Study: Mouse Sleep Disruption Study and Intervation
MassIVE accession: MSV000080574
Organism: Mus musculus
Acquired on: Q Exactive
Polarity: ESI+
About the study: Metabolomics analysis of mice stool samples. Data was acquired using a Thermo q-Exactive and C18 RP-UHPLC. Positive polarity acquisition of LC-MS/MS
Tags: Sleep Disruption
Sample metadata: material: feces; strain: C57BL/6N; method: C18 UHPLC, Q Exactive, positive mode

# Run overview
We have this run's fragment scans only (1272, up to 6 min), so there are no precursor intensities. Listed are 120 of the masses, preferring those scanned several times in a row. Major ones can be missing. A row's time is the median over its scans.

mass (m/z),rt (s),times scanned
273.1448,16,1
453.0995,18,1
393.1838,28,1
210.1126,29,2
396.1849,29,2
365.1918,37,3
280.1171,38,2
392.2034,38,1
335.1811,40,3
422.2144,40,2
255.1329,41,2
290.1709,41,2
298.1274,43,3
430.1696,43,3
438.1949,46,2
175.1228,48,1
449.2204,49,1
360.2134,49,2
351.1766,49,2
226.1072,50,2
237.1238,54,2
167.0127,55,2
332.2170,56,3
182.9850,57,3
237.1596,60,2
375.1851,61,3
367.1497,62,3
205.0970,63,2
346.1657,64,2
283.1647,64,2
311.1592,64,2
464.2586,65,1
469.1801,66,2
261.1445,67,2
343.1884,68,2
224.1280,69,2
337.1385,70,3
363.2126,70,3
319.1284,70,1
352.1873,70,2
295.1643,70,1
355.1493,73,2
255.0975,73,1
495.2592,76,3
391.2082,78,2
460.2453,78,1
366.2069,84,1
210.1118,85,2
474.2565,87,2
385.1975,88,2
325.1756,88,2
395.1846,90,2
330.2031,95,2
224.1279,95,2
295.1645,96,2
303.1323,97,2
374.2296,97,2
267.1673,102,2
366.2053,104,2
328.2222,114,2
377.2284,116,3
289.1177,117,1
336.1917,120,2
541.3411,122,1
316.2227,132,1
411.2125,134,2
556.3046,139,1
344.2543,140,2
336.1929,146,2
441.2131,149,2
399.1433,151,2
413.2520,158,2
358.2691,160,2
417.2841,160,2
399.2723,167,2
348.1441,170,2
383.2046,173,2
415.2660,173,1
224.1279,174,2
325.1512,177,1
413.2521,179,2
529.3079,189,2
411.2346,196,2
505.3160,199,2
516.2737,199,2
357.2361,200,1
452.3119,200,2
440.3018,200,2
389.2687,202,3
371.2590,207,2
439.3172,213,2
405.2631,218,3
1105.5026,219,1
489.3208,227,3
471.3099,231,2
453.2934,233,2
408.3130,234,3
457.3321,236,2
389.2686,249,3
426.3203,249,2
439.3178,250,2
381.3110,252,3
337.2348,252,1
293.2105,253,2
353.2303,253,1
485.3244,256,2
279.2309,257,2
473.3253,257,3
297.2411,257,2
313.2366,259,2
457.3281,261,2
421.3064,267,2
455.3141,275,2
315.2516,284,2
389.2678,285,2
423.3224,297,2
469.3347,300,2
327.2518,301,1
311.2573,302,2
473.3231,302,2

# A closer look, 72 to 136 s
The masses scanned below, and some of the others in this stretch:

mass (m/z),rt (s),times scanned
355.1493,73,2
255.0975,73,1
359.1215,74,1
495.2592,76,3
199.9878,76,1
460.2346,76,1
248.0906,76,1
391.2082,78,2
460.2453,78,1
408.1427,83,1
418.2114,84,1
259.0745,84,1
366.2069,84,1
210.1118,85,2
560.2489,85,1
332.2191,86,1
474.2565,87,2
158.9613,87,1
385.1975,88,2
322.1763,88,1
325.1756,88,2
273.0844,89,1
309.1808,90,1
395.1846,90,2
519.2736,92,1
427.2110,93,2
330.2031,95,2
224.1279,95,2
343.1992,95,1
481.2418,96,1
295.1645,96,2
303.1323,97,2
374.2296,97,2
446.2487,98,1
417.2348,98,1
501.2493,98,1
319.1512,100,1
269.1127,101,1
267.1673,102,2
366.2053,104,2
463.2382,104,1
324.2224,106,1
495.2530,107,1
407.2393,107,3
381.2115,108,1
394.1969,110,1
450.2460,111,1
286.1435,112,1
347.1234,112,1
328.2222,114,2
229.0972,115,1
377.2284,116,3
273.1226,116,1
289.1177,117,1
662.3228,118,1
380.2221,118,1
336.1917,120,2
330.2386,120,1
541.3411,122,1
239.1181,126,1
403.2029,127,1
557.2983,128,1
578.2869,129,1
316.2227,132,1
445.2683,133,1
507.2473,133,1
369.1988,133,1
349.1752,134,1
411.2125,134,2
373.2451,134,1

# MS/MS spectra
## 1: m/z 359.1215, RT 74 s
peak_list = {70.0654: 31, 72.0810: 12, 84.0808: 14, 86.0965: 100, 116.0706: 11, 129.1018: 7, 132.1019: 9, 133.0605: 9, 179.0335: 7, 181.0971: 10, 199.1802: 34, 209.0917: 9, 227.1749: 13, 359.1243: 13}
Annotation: Best ion formula, uncertain: C16H20N2NaO6+. Another ion of the same compound would help confirm this. Estimated probability 0.69.
Annotated peaks: 70.0654 = C4H8N+ | 72.0810 = C4H10N+ | 84.0808 = C5H10N+ | 86.0965 = C5H12N+ | 116.0706 = C5H10NO2+ | 129.1018 = C6H13N2O+ | 132.1019 = C6H14NO2+ | 133.0605 = C4H9N2O3+ | 179.0335 = C9H7O4+ | 181.0971 = C9H13N2O2+ | 209.0917 = C10H13N2O3+ | 359.1243 = precursor

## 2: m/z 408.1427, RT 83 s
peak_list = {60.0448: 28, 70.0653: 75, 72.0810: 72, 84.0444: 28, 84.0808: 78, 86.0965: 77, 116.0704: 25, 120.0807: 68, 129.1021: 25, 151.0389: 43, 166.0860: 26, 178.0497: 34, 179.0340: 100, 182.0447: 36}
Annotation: Low-mass fragments fit 116.0704 C5H10NO2+, 86.0965 C5H12N+, 84.0808 C5H10N+, 84.0444 C4H6NO+, 72.0810 C4H10N+, 70.0653 C4H8N+, 60.0448 C2H6NO+. Commonly read as 86.0965 (leucine or isoleucine immonium), 84.0808 (lysine or pipecolate immonium), 84.0444 (glutamate or glutamine fragment), though other structures fit. Formula candidates: C23H22NO6+, score 0.47; C15H26N3O8S+, score 0.16. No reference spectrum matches.

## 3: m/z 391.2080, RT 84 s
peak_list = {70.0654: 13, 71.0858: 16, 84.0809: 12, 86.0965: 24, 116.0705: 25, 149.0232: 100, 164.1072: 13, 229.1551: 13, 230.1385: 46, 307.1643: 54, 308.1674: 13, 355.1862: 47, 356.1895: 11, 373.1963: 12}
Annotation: Likely formula C17H30N2O8 ([M+H]+, ion C17H31N2O8+). This scan alone may not settle the call. Estimated probability 0.91.
Annotated peaks: 70.0654 = C4H8N+ | 71.0858 = C5H11+ | 84.0809 = C5H10N+ | 86.0965 = C5H12N+ | 116.0705 = C5H10NO2+ | 149.0232 = C8H5O3+ | 164.1072 = C10H14NO+ | 229.1551 = C11H21N2O3+ | 230.1385 = C11H20NO4+ | 307.1643 = C16H23N2O4+ | 355.1862 = C17H27N2O6+ loss of 2 H2O | 373.1963 = C17H29N2O7+ loss of H2O
Chance of each structure for C17H30N2O8 [M+H]+: CC(C)CC(NCC(=O)C(O)C(O)C(O)CO)C(=O)N1CCCC1C(=O)O (in silico) 0.13 | none of these 0.87

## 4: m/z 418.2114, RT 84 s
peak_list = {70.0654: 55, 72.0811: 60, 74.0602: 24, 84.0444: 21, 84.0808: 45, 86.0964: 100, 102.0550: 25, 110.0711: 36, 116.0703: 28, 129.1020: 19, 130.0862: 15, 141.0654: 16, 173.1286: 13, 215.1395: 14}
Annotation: Best ion formula, uncertain: C17H32N5O5S+. Another ion of the same compound would help confirm this. Estimated probability 0.90.
Annotated peaks: 70.0654 = C4H8N+ | 72.0811 = C4H10N+ | 74.0602 = C3H8NO+ | 84.0444 = C4H6NO+ | 84.0808 = C5H10N+ | 86.0964 = C5H12N+ | 102.0550 = C4H8NO2+ | 110.0711 = C5H8N3+ | 116.0703 = C5H10NO2+ | 129.1020 = C6H13N2O+ | 130.0862 = C6H12NO2+ | 141.0654 = C6H9N2O2+ | 173.1286 = C8H17N2O2+ | 215.1395 = C10H19N2O3+

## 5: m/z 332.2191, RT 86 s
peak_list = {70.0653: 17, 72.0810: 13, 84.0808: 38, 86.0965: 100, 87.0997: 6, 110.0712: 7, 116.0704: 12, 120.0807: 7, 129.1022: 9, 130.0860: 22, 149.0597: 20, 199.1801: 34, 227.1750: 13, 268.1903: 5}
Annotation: Likely formula C15H29N3O5 ([M+H]+, ion C15H30N3O5+). Estimated probability 0.95.
Annotated peaks: 70.0653 = C4H8N+ | 72.0810 = C4H10N+ | 84.0808 = C5H10N+ | 86.0965 = C5H12N+ | 110.0712 = C5H8N3+ | 116.0704 = C5H10NO2+ | 129.1022 = C6H13N2O+ | 130.0860 = C6H12NO2+ | 149.0597 = C9H9O2+ | 199.1801 = C11H23N2O+ | 227.1750 = C12H23N2O2+
Chance of each structure for C15H29N3O5 [M+H]+: Leu-Leu-Ser, CC(C)CC(N)C(=O)NC(CC(C)C)C(=O)NC(CO)C(=O)O 0.15 | Ile-Leu-Ser, CCC(C)C(N)C(=O)NC(CC(C)C)C(=O)NC(CO)C(=O)O 0.07 | Leu-Ile-Ser, CCC(C)C(NC(=O)C(N)CC(C)C)C(=O)NC(CO)C(=O)O 0.06 | none of these 0.72

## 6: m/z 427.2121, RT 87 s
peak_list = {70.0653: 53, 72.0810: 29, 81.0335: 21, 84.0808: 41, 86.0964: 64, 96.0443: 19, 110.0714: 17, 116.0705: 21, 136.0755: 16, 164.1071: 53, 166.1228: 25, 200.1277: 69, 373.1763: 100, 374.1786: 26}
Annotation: Low-mass fragments fit 116.0705 C5H10NO2+, 86.0964 C5H12N+, 84.0808 C5H10N+, 72.0810 C4H10N+, 70.0653 C4H8N+. Commonly read as 86.0964 (leucine or isoleucine immonium), 84.0808 (lysine or pipecolate immonium), 70.0653 (proline immonium), though other structures fit. Formula candidates: C26H27N4O2+, score 0.16. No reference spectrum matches.

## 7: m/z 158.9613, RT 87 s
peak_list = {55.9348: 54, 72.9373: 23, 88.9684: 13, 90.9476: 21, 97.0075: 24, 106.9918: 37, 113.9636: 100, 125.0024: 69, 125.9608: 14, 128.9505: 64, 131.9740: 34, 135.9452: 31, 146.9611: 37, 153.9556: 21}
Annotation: Likely salt cluster ion. Estimated probability 0.80.

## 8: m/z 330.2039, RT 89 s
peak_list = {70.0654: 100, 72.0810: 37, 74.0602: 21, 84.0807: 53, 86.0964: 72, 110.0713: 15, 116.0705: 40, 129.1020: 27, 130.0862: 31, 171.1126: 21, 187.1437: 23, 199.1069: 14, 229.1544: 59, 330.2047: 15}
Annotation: Likely formula C15H27N3O5 ([M+H]+, ion C15H28N3O5+). Estimated probability 0.96.
Annotated peaks: 70.0654 = C4H8N+ | 72.0810 = C4H10N+ | 74.0602 = C3H8NO+ | 84.0807 = C5H10N+ | 86.0964 = C5H12N+ | 110.0713 = C5H8N3+ | 116.0705 = C5H10NO2+ | 129.1020 = C6H13N2O+ | 130.0862 = C6H12NO2+ | 171.1126 = C8H15N2O2+ | 187.1437 = C9H19N2O2+ | 199.1069 = C9H15N2O3+ | 229.1544 = C11H21N2O3+ | 330.2047 = precursor
Chance of each structure for C15H27N3O5 [M+H]+: Thr-Ile-Pro, CCC(C)C(NC(=O)C(N)C(C)O)C(=O)N1CCCC1C(=O)O 0.18 | Thr-Pro-Ile, CCC(C)C(NC(=O)C1CCCN1C(=O)C(N)C(C)O)C(=O)O 0.04 | none of these 0.78

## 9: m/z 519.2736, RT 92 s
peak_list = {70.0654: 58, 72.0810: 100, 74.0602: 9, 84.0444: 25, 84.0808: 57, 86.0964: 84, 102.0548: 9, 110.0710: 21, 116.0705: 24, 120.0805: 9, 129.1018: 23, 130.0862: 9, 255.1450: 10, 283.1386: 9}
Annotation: Low-mass fragments fit 116.0705 C5H10NO2+, 102.0548 C4H8NO2+, 86.0964 C5H12N+, 84.0808 C5H10N+, 84.0444 C4H6NO+, 74.0602 C3H8NO+, 72.0810 C4H10N+, 70.0654 C4H8N+. Commonly read as 84.0808 (lysine or pipecolate immonium), 84.0444 (glutamate or glutamine fragment), 70.0654 (proline immonium), though other structures fit. Formula: undetermined. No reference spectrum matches.

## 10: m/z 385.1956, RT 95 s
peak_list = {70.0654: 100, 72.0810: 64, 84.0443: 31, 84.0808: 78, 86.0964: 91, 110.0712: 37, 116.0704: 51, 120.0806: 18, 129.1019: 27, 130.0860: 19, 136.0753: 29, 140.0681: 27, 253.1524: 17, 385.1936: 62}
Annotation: Likely formula C16H30N2O7 ([M+Na]+, ion C16H30N2NaO7+). Another ion of the same compound would help confirm this. Estimated probability 0.80.
Annotated peaks: 70.0654 = C4H8N+ | 72.0810 = C4H10N+ | 84.0443 = C4H6NO+ | 84.0808 = C5H10N+ | 86.0964 = C5H12N+ | 116.0704 = C5H10NO2+ | 129.1019 = C6H13N2O+ | 130.0860 = C6H12NO2+ | 136.0753 = C8H10NO+ | 140.0681 = C5H11NNaO2+ | 253.1524 = C11H22N2NaO3+ | 385.1936 = precursor

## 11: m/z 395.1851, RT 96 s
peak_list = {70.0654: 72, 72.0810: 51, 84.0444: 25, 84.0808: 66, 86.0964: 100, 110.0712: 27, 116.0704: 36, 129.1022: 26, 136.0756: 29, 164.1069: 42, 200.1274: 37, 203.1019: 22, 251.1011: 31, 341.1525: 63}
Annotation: Losses from the precursor: 3 H2O to 341.1525. Low-mass fragments fit 116.0704 C5H10NO2+, 86.0964 C5H12N+, 84.0808 C5H10N+, 84.0444 C4H6NO+, 72.0810 C4H10N+, 70.0654 C4H8N+. Commonly read as 86.0964 (leucine or isoleucine immonium), 84.0808 (lysine or pipecolate immonium), 84.0444 (glutamate or glutamine fragment), though other structures fit. Formula: undetermined. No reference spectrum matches.

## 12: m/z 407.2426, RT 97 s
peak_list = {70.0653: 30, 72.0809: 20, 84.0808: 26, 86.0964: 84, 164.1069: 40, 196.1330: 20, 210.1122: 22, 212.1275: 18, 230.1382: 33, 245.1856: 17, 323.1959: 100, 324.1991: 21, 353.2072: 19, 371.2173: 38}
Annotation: Low-mass fragments fit 86.0964 C5H12N+, 84.0808 C5H10N+, 72.0809 C4H10N+, 70.0653 C4H8N+. Commonly read as 86.0964 (leucine or isoleucine immonium), 84.0808 (lysine or pipecolate immonium), 70.0653 (proline immonium), though other structures fit. Formula: undetermined. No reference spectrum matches.

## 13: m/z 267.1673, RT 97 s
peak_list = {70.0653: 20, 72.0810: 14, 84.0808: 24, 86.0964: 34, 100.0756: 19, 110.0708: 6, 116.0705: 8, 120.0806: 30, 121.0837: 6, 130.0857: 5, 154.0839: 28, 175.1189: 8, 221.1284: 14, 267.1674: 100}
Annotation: Likely formula C12H24N2O3 ([M+Na]+, ion C12H24N2NaO3+). This scan alone may not settle the call. Estimated probability 0.89.
Annotated peaks: 70.0653 = C4H8N+ | 72.0810 = C4H10N+ | 84.0808 = C5H10N+ | 86.0964 = C5H12N+ | 100.0756 = C5H10NO+ | 116.0705 = C5H10NO2+ | 130.0857 = C6H12NO2+ | 154.0839 = C6H13NNaO2+ | 267.1674 = precursor
Chance of each structure for C12H24N2O3 [M+Na]+: Isoleucylisoleucine, CCC(C)C(N)C(=O)NC(C(=O)O)C(C)CC 0.05 | H-Ile-Leu-OH, CCC(C)C(N)C(=O)NC(CC(C)C)C(=O)O 0.03 | Leucylleucine, CC(C)CC(N)C(=O)NC(CC(C)C)C(=O)O 0.03 | none of these 0.89

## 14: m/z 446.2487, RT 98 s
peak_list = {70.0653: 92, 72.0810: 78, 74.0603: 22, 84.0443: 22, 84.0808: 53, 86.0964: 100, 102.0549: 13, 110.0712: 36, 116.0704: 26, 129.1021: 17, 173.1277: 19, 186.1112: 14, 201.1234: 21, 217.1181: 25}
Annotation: Low-mass fragments fit 116.0704 C5H10NO2+, 102.0549 C4H8NO2+, 86.0964 C5H12N+, 84.0808 C5H10N+, 84.0443 C4H6NO+, 74.0603 C3H8NO+, 72.0810 C4H10N+, 70.0653 C4H8N+. Commonly read as 86.0964 (leucine or isoleucine immonium), 84.0808 (lysine or pipecolate immonium), 84.0443 (glutamate or glutamine fragment), though other structures fit. Formula candidates: C20H36N3O8+, score 0.15. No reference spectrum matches.

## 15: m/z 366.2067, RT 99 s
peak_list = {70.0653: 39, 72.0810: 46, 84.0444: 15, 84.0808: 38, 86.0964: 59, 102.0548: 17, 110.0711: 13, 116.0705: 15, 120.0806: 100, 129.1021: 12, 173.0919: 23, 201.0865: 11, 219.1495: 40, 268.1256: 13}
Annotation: Low-mass fragments fit 116.0705 C5H10NO2+, 102.0548 C4H8NO2+, 86.0964 C5H12N+, 84.0808 C5H10N+, 84.0444 C4H6NO+, 72.0810 C4H10N+, 70.0653 C4H8N+. Commonly read as 86.0964 (leucine or isoleucine immonium), 84.0808 (lysine or pipecolate immonium), 70.0653 (proline immonium), though other structures fit. Formula: undetermined. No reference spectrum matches.

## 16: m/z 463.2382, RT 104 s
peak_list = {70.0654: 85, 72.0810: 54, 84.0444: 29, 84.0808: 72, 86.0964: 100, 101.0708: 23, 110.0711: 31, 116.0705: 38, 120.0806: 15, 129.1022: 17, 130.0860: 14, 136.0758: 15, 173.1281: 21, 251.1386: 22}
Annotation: Best ion formula, uncertain: C19H35N4O9+. Another ion of the same compound would help confirm this. Estimated probability 0.60.
Annotated peaks: 70.0654 = C4H8N+ | 72.0810 = C4H10N+ | 84.0444 = C4H6NO+ | 84.0808 = C5H10N+ | 86.0964 = C5H12N+ | 101.0708 = C4H9N2O+ | 110.0711 = C5H8N3+ | 116.0705 = C5H10NO2+ | 129.1022 = C6H13N2O+ | 130.0860 = C6H12NO2+ | 136.0758 = C8H10NO+ | 173.1281 = C8H17N2O2+ | 251.1386 = C13H19N2O3+

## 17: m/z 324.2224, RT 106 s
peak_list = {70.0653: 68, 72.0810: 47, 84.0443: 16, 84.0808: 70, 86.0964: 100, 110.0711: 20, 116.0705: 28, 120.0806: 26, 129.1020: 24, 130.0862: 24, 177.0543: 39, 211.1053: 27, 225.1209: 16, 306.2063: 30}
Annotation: Low-mass fragments fit 116.0705 C5H10NO2+, 86.0964 C5H12N+, 84.0808 C5H10N+, 84.0443 C4H6NO+, 72.0810 C4H10N+, 70.0653 C4H8N+. Commonly read as 86.0964 (leucine or isoleucine immonium), 84.0808 (lysine or pipecolate immonium), 84.0443 (glutamate or glutamine fragment), though other structures fit. Formula: undetermined. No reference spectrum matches.

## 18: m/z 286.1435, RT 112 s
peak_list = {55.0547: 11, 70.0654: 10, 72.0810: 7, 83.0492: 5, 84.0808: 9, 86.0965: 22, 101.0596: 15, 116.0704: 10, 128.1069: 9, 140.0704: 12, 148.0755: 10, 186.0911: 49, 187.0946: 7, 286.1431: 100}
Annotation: Composition C17H20NO3+; not identified further. Estimated probability 0.99.
Annotated peaks: 55.0547 = C4H7+ | 70.0654 = C4H8N+ | 72.0810 = C4H10N+ | 83.0492 = C5H7O+ | 84.0808 = C5H10N+ | 86.0965 = C5H12N+ | 101.0596 = C5H9O2+ | 116.0704 = C5H10NO2+ | 128.1069 = C7H14NO+ | 140.0704 = C7H10NO2+ | 148.0755 = C9H10NO+ | 186.0911 = C12H12NO+ | 286.1431 = precursor

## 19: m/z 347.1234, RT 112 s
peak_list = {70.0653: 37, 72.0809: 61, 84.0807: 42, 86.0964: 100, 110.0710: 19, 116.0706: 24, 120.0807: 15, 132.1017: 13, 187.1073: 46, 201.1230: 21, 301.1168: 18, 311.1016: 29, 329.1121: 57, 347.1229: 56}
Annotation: Level 4: C17H18N2O6 | [M+H]+.
Annotated peaks: 70.0653 = C4H8N+ | 72.0809 = C4H10N+ | 84.0807 = C5H10N+ | 86.0964 = C5H12N+ | 116.0706 = C5H10NO2+ | 301.1168 = C16H17N2O4+ loss of CH2O2 | 311.1016 = C17H15N2O4+ loss of 2 H2O | 329.1121 = C17H17N2O5+ loss of H2O | 347.1229 = precursor

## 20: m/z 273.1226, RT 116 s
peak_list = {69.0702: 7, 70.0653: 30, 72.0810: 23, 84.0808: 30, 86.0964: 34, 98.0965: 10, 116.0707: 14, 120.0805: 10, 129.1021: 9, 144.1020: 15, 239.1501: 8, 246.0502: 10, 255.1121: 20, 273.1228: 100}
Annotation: Likely formula C15H16N2O3 ([M+H]+, ion C15H17N2O3+). Estimated probability 0.93.
Annotated peaks: 69.0702 = C5H9+ | 70.0653 = C4H8N+ | 72.0810 = C4H10N+ | 84.0808 = C5H10N+ | 86.0964 = C5H12N+ | 98.0965 = C6H12N+ | 116.0707 = C5H10NO2+ | 255.1121 = C15H15N2O2+ loss of H2O | 273.1228 = precursor
Chance of each structure for C15H16N2O3 [M+H]+: 4-(9H-Pyrido[3,4-b]indol-1-yl)-1,2,4-butanetriol, OCC(O)CC(O)c1nccc2c1[nH]c1ccccc12 0.28 | none of these 0.72

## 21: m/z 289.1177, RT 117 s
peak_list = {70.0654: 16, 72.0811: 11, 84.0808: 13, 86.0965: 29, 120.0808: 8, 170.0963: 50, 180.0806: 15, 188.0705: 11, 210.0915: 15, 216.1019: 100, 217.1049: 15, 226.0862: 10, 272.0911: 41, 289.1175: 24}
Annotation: Likely formula C15H16N2O4 ([M+H]+, ion C15H17N2O4+). Estimated probability 0.94.
Annotated peaks: 70.0654 = C4H8N+ | 72.0811 = C4H10N+ | 84.0808 = C5H10N+ | 86.0965 = C5H12N+ | 170.0963 = C12H12N+ | 180.0806 = C13H10N+ | 188.0705 = C11H10NO2+ | 210.0915 = C14H12NO+ loss of CH5NO3 | 216.1019 = C13H14NO2+ loss of C2H3NO2 | 226.0862 = C14H12NO2+ loss of CH5NO2 | 272.0911 = C15H14NO4+ loss of NH3 | 289.1175 = precursor
Chance of each structure for C15H16N2O4 [M+H]+: O=C(O)CCC1NC(C(=O)O)Cc2c1[nH]c1ccccc21 0.50 | O=C(O)CCC1(C(=O)O)NCCc2c1[nH]c1ccccc21 0.05 | none of these 0.45

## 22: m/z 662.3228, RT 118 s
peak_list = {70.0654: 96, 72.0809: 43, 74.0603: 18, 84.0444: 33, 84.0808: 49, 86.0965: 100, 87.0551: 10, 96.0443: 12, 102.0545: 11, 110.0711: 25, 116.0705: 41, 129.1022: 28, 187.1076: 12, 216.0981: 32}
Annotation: Low-mass fragments fit 116.0705 C5H10NO2+, 102.0545 C4H8NO2+, 87.0551 C3H7N2O+, 86.0965 C5H12N+, 84.0808 C5H10N+, 84.0444 C4H6NO+, 74.0603 C3H8NO+, 72.0809 C4H10N+, 70.0654 C4H8N+. Commonly read as 86.0965 (leucine or isoleucine immonium), 84.0808 (lysine or pipecolate immonium), 84.0444 (glutamate or glutamine fragment), though other structures fit. Formula: undetermined. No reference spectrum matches.

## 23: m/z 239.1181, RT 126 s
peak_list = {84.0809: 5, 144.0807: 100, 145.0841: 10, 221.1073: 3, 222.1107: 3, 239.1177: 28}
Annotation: Best ion formula, uncertain: C15H15N2O+. Estimated probability 0.62.
Annotated peaks: 84.0809 = C5H10N+ | 144.0807 = C10H10N+ loss of C5H5NO | 239.1177 = precursor
Chance of each structure for C15H14N2O [M+H]+: O=c1ccccn1CCc1c[nH]c2ccccc12 (in silico) 0.11 | 1-[2-(1H-indol-3-yl)ethyl]pyrrole-2-carbaldehyde, O=Cc1cccn1CCc1c[nH]c2ccccc12 0.05 | none of these 0.84

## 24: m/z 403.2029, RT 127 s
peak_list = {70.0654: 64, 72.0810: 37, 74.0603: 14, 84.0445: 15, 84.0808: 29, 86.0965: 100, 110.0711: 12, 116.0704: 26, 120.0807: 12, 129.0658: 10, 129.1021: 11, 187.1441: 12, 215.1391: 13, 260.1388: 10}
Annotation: Low-mass fragments fit 116.0704 C5H10NO2+, 86.0965 C5H12N+, 84.0808 C5H10N+, 84.0445 C4H6NO+, 74.0603 C3H8NO+, 72.0810 C4H10N+, 70.0654 C4H8N+. Commonly read as 86.0965 (leucine or isoleucine immonium), 84.0808 (lysine or pipecolate immonium), 84.0445 (glutamate or glutamine fragment), though other structures fit. Formula: undetermined. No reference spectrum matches.

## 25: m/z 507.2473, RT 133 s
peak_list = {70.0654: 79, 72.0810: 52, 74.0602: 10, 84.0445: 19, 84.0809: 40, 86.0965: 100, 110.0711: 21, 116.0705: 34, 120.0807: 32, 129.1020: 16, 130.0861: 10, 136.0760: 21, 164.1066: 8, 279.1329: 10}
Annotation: Low-mass fragments fit 116.0705 C5H10NO2+, 86.0965 C5H12N+, 84.0809 C5H10N+, 84.0445 C4H6NO+, 74.0602 C3H8NO+, 72.0810 C4H10N+, 70.0654 C4H8N+. Commonly read as 86.0965 (leucine or isoleucine immonium), 84.0809 (lysine or pipecolate immonium), 84.0445 (glutamate or glutamine fragment), though other structures fit. Formula: undetermined. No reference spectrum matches.

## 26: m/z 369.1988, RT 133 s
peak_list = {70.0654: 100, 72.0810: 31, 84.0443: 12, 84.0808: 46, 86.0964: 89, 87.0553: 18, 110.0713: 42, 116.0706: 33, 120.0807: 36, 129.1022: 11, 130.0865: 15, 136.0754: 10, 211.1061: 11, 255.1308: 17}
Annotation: Low-mass fragments fit 116.0706 C5H10NO2+, 87.0553 C3H7N2O+, 86.0964 C5H12N+, 84.0808 C5H10N+, 84.0443 C4H6NO+, 72.0810 C4H10N+, 70.0654 C4H8N+. Commonly read as 86.0964 (leucine or isoleucine immonium), 84.0808 (lysine or pipecolate immonium), 70.0654 (proline immonium), though other structures fit. Formula: undetermined. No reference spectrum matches.

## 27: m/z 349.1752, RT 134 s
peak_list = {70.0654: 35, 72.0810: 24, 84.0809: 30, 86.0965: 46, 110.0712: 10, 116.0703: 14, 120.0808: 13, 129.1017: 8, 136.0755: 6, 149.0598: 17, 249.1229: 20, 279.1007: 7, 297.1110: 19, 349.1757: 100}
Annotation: Composition C18H25N2O5+; not identified further. Estimated probability 0.93. Class: Carboxylic acids and derivatives.
Annotated peaks: 70.0654 = C4H8N+ | 72.0810 = C4H10N+ | 84.0809 = C5H10N+ | 86.0965 = C5H12N+ | 116.0703 = C5H10NO2+ | 129.1017 = C6H13N2O+ | 136.0755 = C8H10NO+ | 149.0598 = C9H9O2+ | 249.1229 = C13H17N2O3+ | 349.1757 = precursor

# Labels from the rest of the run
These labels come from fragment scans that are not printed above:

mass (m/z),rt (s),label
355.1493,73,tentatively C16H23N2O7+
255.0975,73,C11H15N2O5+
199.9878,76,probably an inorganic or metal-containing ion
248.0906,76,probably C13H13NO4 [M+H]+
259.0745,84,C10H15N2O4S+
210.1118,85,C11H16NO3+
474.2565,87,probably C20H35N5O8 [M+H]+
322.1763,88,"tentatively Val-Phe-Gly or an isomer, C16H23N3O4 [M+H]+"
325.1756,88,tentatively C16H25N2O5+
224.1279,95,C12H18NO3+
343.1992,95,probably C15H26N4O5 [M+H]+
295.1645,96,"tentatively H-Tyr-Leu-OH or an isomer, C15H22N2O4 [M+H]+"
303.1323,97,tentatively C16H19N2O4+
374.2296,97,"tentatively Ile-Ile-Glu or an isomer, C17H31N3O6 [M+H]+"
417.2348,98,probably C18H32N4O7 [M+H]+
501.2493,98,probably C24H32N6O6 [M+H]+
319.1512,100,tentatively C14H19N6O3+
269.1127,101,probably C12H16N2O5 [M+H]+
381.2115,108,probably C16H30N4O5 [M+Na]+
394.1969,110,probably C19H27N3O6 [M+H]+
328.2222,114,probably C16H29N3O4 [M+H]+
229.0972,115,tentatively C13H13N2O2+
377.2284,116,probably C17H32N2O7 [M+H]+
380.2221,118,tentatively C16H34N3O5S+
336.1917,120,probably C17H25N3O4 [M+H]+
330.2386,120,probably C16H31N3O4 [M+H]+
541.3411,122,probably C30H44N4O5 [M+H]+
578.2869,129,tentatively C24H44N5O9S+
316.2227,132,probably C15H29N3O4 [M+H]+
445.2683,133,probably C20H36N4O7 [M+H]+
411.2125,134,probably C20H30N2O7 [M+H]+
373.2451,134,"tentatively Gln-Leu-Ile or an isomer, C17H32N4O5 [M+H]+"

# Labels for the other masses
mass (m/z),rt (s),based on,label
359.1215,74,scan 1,tentatively C16H20N2NaO6+
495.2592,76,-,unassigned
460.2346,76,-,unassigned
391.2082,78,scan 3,probably C17H30N2O8 [M+H]+
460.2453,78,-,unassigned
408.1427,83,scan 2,unassigned
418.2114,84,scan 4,tentatively C17H32N5O5S+
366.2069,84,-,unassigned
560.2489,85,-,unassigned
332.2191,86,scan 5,probably C15H29N3O5 [M+H]+
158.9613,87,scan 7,probably a salt cluster ion
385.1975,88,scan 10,probably C16H30N2O7 [M+Na]+
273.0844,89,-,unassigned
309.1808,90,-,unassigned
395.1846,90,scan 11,unassigned
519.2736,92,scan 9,unassigned
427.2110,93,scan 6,unassigned
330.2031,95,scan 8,probably C15H27N3O5 [M+H]+
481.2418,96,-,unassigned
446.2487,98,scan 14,unassigned
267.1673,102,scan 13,probably C12H24N2O3 [M+Na]+
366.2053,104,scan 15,unassigned
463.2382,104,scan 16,tentatively C19H35N4O9+
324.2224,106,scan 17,unassigned
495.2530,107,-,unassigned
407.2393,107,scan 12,unassigned
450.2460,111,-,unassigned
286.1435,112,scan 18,C17H20NO3+
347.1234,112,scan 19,probably C17H18N2O6 [M+H]+
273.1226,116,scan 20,probably C15H16N2O3 [M+H]+
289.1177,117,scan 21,probably C15H16N2O4 [M+H]+
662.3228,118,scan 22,unassigned
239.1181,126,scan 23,tentatively C15H15N2O+
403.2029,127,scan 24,unassigned
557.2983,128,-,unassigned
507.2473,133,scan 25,unassigned
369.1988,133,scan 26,unassigned
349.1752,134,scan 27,C18H25N2O5+